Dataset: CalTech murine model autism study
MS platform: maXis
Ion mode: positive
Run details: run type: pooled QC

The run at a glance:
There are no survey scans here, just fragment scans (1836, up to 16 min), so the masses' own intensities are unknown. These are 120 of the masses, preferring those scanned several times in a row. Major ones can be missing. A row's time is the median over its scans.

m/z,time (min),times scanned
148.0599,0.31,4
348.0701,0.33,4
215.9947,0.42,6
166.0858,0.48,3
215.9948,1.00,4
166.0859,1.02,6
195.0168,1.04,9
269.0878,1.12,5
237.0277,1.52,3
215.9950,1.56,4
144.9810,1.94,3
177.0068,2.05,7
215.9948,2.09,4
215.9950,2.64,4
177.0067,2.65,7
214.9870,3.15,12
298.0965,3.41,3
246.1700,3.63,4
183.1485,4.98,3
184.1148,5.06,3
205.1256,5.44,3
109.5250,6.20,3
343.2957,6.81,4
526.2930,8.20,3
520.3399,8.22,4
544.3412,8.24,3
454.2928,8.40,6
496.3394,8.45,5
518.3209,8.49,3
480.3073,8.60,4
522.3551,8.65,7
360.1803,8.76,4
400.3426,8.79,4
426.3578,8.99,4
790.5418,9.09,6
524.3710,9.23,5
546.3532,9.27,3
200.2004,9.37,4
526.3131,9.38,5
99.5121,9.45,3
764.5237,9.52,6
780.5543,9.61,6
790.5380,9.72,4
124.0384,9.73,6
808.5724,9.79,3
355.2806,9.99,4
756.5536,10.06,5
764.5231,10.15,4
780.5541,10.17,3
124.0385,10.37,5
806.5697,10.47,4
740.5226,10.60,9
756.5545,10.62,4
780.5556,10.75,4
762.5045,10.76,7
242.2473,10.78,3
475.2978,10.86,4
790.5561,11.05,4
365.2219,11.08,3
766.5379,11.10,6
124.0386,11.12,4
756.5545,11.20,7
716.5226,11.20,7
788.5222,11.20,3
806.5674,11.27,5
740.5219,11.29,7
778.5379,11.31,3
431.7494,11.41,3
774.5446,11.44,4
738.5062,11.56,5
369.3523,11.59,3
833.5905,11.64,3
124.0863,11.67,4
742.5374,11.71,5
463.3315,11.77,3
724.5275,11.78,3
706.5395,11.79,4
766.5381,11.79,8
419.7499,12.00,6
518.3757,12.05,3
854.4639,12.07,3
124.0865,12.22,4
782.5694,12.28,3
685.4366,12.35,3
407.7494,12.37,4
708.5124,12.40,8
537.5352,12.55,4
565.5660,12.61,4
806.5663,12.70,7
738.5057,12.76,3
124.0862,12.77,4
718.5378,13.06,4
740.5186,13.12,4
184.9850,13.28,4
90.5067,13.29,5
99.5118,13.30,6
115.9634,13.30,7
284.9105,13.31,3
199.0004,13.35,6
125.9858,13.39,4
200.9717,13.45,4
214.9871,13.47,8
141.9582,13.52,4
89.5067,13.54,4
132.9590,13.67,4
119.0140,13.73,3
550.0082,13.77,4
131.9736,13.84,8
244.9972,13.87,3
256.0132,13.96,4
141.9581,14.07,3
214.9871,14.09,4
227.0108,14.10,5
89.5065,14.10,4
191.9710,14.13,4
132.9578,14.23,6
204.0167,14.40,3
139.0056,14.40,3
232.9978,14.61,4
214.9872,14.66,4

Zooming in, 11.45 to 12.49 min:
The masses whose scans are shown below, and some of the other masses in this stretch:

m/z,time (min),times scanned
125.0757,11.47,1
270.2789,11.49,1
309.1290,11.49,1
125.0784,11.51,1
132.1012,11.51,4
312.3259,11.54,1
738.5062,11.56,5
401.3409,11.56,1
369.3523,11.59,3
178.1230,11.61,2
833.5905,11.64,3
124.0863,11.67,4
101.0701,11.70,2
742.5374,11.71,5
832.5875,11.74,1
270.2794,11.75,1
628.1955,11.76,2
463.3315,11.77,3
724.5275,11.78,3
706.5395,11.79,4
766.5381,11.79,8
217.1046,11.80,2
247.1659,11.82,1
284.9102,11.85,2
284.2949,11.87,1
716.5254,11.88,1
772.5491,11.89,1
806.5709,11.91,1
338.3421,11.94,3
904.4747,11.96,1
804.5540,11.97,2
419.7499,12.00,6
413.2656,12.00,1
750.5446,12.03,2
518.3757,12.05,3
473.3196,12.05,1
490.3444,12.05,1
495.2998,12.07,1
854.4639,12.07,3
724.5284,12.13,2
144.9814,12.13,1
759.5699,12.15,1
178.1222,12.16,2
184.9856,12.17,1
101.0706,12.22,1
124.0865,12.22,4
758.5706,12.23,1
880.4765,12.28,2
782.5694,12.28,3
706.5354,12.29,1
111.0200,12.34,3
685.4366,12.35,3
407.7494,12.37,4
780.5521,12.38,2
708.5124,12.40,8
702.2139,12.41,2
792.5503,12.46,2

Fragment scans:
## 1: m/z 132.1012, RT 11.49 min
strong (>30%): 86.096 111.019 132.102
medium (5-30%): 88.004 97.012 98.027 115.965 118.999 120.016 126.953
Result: [M+H]+ of C6H13NO2; a weak lead is Leucine, CC(C)CC(N)C(=O)O or something close to it. This scan alone may not settle the call.
Annotated peaks:
  86.096: C5H12N+
  132.102: C6H14NO2+ precursor

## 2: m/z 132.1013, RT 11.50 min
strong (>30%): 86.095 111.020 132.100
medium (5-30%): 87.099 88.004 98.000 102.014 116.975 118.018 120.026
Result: [M+H]+ of C6H13NO2; a weak lead is Leucine, CC(C)CC(N)C(=O)O or something close to it.

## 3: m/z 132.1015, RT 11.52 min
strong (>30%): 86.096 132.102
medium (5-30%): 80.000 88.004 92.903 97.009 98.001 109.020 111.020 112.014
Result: [M+H]+ of C6H13NO2; a weak lead is Leucine, CC(C)CC(N)C(=O)O or something close to it. Likely class: Carboxylic acids and derivatives. This scan alone may not settle the call.
Annotated peaks:
  86.096: C5H12N+
  132.102: C6H14NO2+ precursor

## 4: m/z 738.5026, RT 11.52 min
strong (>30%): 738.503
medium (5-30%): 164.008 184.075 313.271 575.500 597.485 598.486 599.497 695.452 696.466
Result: Tentative composition C39H74NNaO8P+. Likely class: Glycerophospholipids.
Annotated peaks:
  164.008: C2H8NNaO4P+
  313.271: C19H37O3+
  598.486: C38H64NO4+
  599.497: C37H68NaO4+
  738.503: C39H74NNaO8P+ precursor

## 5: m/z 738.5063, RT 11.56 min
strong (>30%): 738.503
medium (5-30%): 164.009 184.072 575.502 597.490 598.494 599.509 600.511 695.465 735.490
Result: Tentative composition C41H73NO8P+.

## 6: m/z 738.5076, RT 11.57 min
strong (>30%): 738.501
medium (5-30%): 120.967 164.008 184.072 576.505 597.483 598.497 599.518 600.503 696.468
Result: Tentative composition C41H73NO8P+.
Annotated peaks:
  184.072: C5H15NO4P+
  598.497: C35H69NO4P+
  738.501: C41H73NO8P+ precursor

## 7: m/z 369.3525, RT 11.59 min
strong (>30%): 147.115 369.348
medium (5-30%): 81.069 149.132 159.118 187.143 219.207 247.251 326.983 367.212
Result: The ion is C27H45+. This scan alone may not settle the call. Some main peaks are unassigned, so the spectrum may be mixed.

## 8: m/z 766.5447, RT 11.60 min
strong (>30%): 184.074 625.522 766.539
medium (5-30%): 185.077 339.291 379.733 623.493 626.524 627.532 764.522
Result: Tentative composition C43H77NO8P+. Likely class: Glycerophospholipids. This scan alone may not settle the call.
Annotated peaks:
  184.074: C5H15NO4P+
  625.522: C41H69O4+
  627.532: C41H71O4+
  766.539: C43H77NO8P+ precursor

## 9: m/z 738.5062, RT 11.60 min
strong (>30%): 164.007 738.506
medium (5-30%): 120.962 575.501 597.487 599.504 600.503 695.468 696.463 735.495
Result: Tentative composition C41H73NO8P+. This scan alone may not settle the call.

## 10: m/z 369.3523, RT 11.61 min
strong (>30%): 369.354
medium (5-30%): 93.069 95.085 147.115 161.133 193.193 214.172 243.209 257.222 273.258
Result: The ion is C27H45+. This scan alone may not settle the call.

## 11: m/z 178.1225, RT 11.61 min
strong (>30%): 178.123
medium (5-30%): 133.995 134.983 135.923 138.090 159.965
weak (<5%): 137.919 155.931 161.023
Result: Likely formula C11H15NO ([M+H]+, ion C11H16NO+).

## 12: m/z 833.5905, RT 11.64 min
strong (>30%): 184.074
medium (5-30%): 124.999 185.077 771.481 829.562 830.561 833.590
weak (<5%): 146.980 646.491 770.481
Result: Tentatively the lipid PC 40:7 (C48H82NO8P, [M+H]+). The selected precursor is its M+1 isotope peak.

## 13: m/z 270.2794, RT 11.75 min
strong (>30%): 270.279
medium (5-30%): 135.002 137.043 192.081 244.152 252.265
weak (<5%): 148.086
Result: Tentative composition C17H36NO+.

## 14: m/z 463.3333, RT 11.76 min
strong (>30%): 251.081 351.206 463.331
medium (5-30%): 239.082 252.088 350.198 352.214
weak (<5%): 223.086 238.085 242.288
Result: [M+H]+ of C30H42N2O2; a weak lead is 1,4-bis(octylamino)anthracene-9,10-dione, CCCCCCCCNc1ccc(NCCCCCCCC)c2c1C(=O)c1ccccc1C2=O or something close to it.
Candidates for C30H42N2O2 [M+H]+, with the chance of each:
  1,4-bis(octylamino)anthracene-9,10-dione, CCCCCCCCNc1ccc(NCCCCCCCC)c2c1C(=O)c1ccccc1C2=O (0.26)
  1,4-bis(2-ethylhexylamino)anthracene-9,10-dione, CCCCC(CC)CNc1ccc(NCC(CC)CCCC)c2c1C(=O)c1ccccc1C2=O (0.26)
  none of these (0.48)
Annotated peaks:
  223.086: C14H11N2O+
  239.082: C14H11N2O2+
  251.081: C15H11N2O2+
  351.206: C22H27N2O2+
  463.331: C30H43N2O2+ precursor

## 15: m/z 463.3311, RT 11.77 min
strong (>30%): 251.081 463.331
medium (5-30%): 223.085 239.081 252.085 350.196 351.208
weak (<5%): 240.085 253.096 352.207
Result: [M+H]+ of C30H42N2O2; a weak lead is 1,4-bis(octylamino)anthracene-9,10-dione, CCCCCCCCNc1ccc(NCCCCCCCC)c2c1C(=O)c1ccccc1C2=O or something close to it. Likely class: Anthracenes.
Candidates for C30H42N2O2 [M+H]+, with the chance of each:
  1,4-bis(octylamino)anthracene-9,10-dione, CCCCCCCCNc1ccc(NCCCCCCCC)c2c1C(=O)c1ccccc1C2=O (0.26)
  1,4-bis(2-ethylhexylamino)anthracene-9,10-dione, CCCCC(CC)CNc1ccc(NCC(CC)CCCC)c2c1C(=O)c1ccccc1C2=O (0.26)
  none of these (0.48)
Annotated peaks:
  223.085: C14H11N2O+
  239.081: C14H11N2O2+
  251.081: C15H11N2O2+
  351.208: C22H27N2O2+
  463.331: C30H43N2O2+ precursor

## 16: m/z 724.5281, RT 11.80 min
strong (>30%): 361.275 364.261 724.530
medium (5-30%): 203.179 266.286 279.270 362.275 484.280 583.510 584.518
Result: Tentatively the lipid PE O-36:5 (C41H74NO7P, [M+H]+).
Annotated peaks:
  203.179: C15H23+
  266.286: C18H36N+
  279.270: C19H35O+
  361.275: C23H37O3+
  484.280: C25H43NO6P+
  583.510: C39H67O3+
  584.518: C35H71NO3P+
  724.530: C41H75NO7P+ precursor

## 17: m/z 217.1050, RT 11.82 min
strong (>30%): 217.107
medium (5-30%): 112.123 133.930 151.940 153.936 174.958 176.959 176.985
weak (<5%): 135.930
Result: Likely inorganic or metal-containing ion. This scan alone may not settle the call.

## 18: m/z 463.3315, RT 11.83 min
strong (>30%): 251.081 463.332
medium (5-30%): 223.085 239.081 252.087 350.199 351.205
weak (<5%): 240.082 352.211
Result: [M+H]+ of C30H42N2O2; a weak lead is 1,4-bis(octylamino)anthracene-9,10-dione, CCCCCCCCNc1ccc(NCCCCCCCC)c2c1C(=O)c1ccccc1C2=O or something close to it. Likely class: Anthracenes.
Candidates for C30H42N2O2 [M+H]+, with the chance of each:
  1,4-bis(octylamino)anthracene-9,10-dione, CCCCCCCCNc1ccc(NCCCCCCCC)c2c1C(=O)c1ccccc1C2=O (0.26)
  1,4-bis(2-ethylhexylamino)anthracene-9,10-dione, CCCCC(CC)CNc1ccc(NCC(CC)CCCC)c2c1C(=O)c1ccccc1C2=O (0.26)
  none of these (0.48)
Annotated peaks:
  223.085: C14H11N2O+
  239.081: C14H11N2O2+
  251.081: C15H11N2O2+
  351.205: C22H27N2O2+
  463.332: C30H43N2O2+ precursor

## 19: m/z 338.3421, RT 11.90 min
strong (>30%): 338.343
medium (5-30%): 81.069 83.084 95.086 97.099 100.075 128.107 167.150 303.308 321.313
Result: The ion is C22H44NO+.

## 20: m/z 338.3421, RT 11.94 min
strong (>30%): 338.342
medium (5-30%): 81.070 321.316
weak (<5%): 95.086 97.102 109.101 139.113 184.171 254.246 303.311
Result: The ion is C22H44NO+.

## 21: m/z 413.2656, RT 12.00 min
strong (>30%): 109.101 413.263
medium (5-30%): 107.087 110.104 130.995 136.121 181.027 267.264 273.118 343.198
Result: Tentative composition C24H38NaO4+. This scan alone may not settle the call.

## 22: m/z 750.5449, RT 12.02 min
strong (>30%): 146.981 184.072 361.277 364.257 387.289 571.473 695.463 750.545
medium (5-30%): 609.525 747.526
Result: Tentative composition C43H77NO7P+.
Annotated peaks:
  184.072: C5H15NO4P+
  387.289: C25H39O3+
  571.473: C37H63O4+
  609.525: C41H69O3+
  750.545: C43H77NO7P+ precursor

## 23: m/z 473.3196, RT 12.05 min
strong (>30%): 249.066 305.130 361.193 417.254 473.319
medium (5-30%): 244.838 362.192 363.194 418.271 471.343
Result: Likely formula C29H45O3P ([M+H]+, ion C29H46O3P+). Likely class: Benzene and substituted derivatives.
Candidates for C29H45O3P [M+H]+, with the chance of each:
  CC(C)(C)c1ccc(OP(C)(=O)Oc2ccc(C(C)(C)C)cc2C(C)(C)C)c(C(C)(C)C)c1 (0.25)
  bis(2,4-ditert-butylphenyl) methyl phosphite, COP(Oc1ccc(C(C)(C)C)cc1C(C)(C)C)Oc1ccc(C(C)(C)C)cc1C(C)(C)C (0.14)
  Cc1cc(C(C)(C)C)c(OP(O)Oc2ccc(C(C)(C)C)cc2C(C)(C)C)c(C(C)(C)C)c1 (0.11)
  none of these (0.50)
Annotated peaks:
  249.066: C13H14O3P+
  305.130: C17H22O3P+
  361.193: C21H30O3P+
  417.254: C25H38O3P+
  473.319: C29H46O3P+ precursor

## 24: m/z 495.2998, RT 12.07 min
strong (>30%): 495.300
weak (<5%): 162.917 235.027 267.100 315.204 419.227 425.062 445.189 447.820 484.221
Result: Comes out with scan 23, and the two masses fit one molecule, C29H45O3P, as [M+H]+ there and [M+Na]+ here. So this ion is probably C29H45NaO3P+.

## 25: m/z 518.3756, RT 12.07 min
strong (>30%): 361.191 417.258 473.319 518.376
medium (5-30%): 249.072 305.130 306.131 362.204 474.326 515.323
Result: Neutral losses: C2H7N to 473.319.

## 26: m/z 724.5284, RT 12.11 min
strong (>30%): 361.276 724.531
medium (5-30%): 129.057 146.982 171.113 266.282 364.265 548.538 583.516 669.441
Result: Tentative composition C41H75NO7P+.

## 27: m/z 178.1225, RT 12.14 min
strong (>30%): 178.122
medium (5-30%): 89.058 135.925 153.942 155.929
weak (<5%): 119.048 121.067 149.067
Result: Tentative composition C11H16NO+.

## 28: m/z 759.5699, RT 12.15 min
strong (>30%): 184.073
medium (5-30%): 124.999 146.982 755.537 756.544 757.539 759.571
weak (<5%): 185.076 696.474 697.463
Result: Likely the lipid PC 34:2 (C42H80NO8P, [M+H]+). The selected precursor is its M+1 isotope peak.

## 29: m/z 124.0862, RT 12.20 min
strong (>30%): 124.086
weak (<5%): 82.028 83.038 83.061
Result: Tentative composition C6H10N3+.

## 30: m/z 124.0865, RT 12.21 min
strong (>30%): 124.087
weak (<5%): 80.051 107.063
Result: The ion is C6H10N3+. This scan alone may not settle the call.

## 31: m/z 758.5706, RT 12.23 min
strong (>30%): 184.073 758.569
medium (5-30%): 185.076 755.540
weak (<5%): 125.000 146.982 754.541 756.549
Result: Tentatively the lipid PC 34:2 (C42H80NO8P, [M+H]+).
Annotated peaks:
  184.073: C5H15NO4P+
  758.569: C42H81NO8P+ precursor

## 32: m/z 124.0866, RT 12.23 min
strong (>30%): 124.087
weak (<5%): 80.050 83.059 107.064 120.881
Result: The ion is C6H10N3+.

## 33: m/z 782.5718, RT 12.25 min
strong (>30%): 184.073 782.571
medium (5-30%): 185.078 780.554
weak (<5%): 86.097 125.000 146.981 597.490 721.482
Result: Tentative composition C44H81NO8P+. Likely class: Glycerophospholipids.
Annotated peaks:
  184.073: C5H15NO4P+
  782.571: C44H81NO8P+ precursor

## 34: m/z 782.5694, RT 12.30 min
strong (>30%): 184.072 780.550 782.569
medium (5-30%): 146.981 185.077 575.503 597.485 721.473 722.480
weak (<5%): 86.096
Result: Tentative composition C44H81NO8P+. Likely class: Glycerophospholipids.
Annotated peaks:
  184.072: C5H15NO4P+
  575.503: C37H67O4+
  782.569: C44H81NO8P+ precursor

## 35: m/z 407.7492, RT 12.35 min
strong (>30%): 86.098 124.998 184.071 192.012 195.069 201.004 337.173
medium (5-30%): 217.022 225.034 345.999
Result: No annotation.

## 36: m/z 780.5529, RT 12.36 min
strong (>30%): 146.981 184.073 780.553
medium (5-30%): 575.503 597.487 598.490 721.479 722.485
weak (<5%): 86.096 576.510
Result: Tentative composition C42H80NNaO8P+. Likely class: Glycerophospholipids.
Annotated peaks:
  86.096: C5H12N+
  146.981: C2H5NaO4P+
  721.479: C39H71NaO8P+
  780.553: C42H80NNaO8P+ precursor

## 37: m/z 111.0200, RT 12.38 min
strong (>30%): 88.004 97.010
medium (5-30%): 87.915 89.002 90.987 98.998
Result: Tentative composition C2H8O3P+. This scan alone may not settle the call. Some main peaks are unassigned, so the spectrum may be mixed.

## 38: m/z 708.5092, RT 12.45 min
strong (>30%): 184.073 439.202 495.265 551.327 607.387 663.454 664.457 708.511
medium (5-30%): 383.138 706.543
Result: Neutral losses: C2H7N to 663.454.

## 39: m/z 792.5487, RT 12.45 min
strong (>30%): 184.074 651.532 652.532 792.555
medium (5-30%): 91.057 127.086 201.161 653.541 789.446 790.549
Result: Tentative composition C45H79NO8P+.

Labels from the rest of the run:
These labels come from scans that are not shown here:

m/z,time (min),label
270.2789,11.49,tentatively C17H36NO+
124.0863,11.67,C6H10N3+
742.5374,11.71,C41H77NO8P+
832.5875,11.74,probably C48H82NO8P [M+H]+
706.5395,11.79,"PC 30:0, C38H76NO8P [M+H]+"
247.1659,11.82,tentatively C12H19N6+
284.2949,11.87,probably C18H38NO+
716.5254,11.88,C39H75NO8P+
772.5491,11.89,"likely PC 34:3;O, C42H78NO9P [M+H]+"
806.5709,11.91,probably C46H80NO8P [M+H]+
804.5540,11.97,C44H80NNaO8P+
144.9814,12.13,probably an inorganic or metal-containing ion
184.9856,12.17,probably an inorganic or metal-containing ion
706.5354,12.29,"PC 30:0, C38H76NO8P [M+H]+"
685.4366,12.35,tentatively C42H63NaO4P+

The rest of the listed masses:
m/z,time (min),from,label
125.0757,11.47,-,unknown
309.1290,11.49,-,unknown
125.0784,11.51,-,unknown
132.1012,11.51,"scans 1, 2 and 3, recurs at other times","tentatively Leucine or an isomer, C6H13NO2 [M+H]+ (perhaps background, or a peak's tail)"
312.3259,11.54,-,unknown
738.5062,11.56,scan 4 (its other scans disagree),tentatively C39H74NNaO8P+
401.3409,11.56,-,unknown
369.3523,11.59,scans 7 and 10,probably C27H45+ (the spectrum may be mixed)
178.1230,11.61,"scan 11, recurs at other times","probably C11H15NO [M+H]+ (perhaps background, or a peak's tail)"
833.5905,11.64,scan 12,perhaps an isotope peak of C48H83NO8P+
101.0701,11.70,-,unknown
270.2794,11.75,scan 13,tentatively C17H36NO+
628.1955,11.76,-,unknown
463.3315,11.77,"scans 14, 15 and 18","tentatively 1,4-bis(octylamino)anthracene-9,10-dione or an isomer, C30H42N2O2 [M+H]+, usually a lab contaminant"
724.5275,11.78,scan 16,"tentatively PE O-36:5, C41H74NO7P [M+H]+"
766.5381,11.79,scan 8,tentatively C43H77NO8P+
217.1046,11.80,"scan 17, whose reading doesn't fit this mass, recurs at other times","unknown (perhaps background, or a peak's tail)"
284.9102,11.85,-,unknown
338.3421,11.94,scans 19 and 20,probably C22H44NO+
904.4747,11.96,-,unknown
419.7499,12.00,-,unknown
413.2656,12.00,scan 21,tentatively C24H38NaO4+
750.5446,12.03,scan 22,tentatively C43H77NO7P+
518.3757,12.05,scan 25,unknown
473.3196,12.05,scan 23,probably C29H45O3P [M+H]+
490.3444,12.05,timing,probably [M+NH4]+ of the molecule that gives 473.3196 (C29H45O3P)
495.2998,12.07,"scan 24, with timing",probably [M+Na]+ of the molecule that gives 473.3196 (C29H45O3P)
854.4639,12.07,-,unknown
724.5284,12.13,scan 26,tentatively C41H75NO7P+
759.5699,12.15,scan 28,perhaps an isotope peak of C42H81NO8P+
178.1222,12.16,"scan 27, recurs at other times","tentatively C11H16NO+ (perhaps background, or a peak's tail)"
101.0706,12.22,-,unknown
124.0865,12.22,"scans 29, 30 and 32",tentatively C6H10N3+
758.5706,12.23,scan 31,"tentatively PC 34:2, C42H80NO8P [M+H]+"
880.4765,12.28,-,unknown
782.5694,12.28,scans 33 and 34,tentatively C44H81NO8P+
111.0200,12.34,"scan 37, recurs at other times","tentatively C2H8O3P+ (the spectrum may be mixed) (perhaps background, or a peak's tail)"
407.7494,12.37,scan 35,unknown
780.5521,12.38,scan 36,tentatively C42H80NNaO8P+
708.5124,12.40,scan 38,unknown
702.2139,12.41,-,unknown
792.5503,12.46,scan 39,tentatively C45H79NO8P+

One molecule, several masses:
- At 12.05 min, 3 masses probably come from one molecule, C29H45O3P: 473.3196 [M+H]+, 495.2998 [M+Na]+ and 490.3444 [M+NH4]+.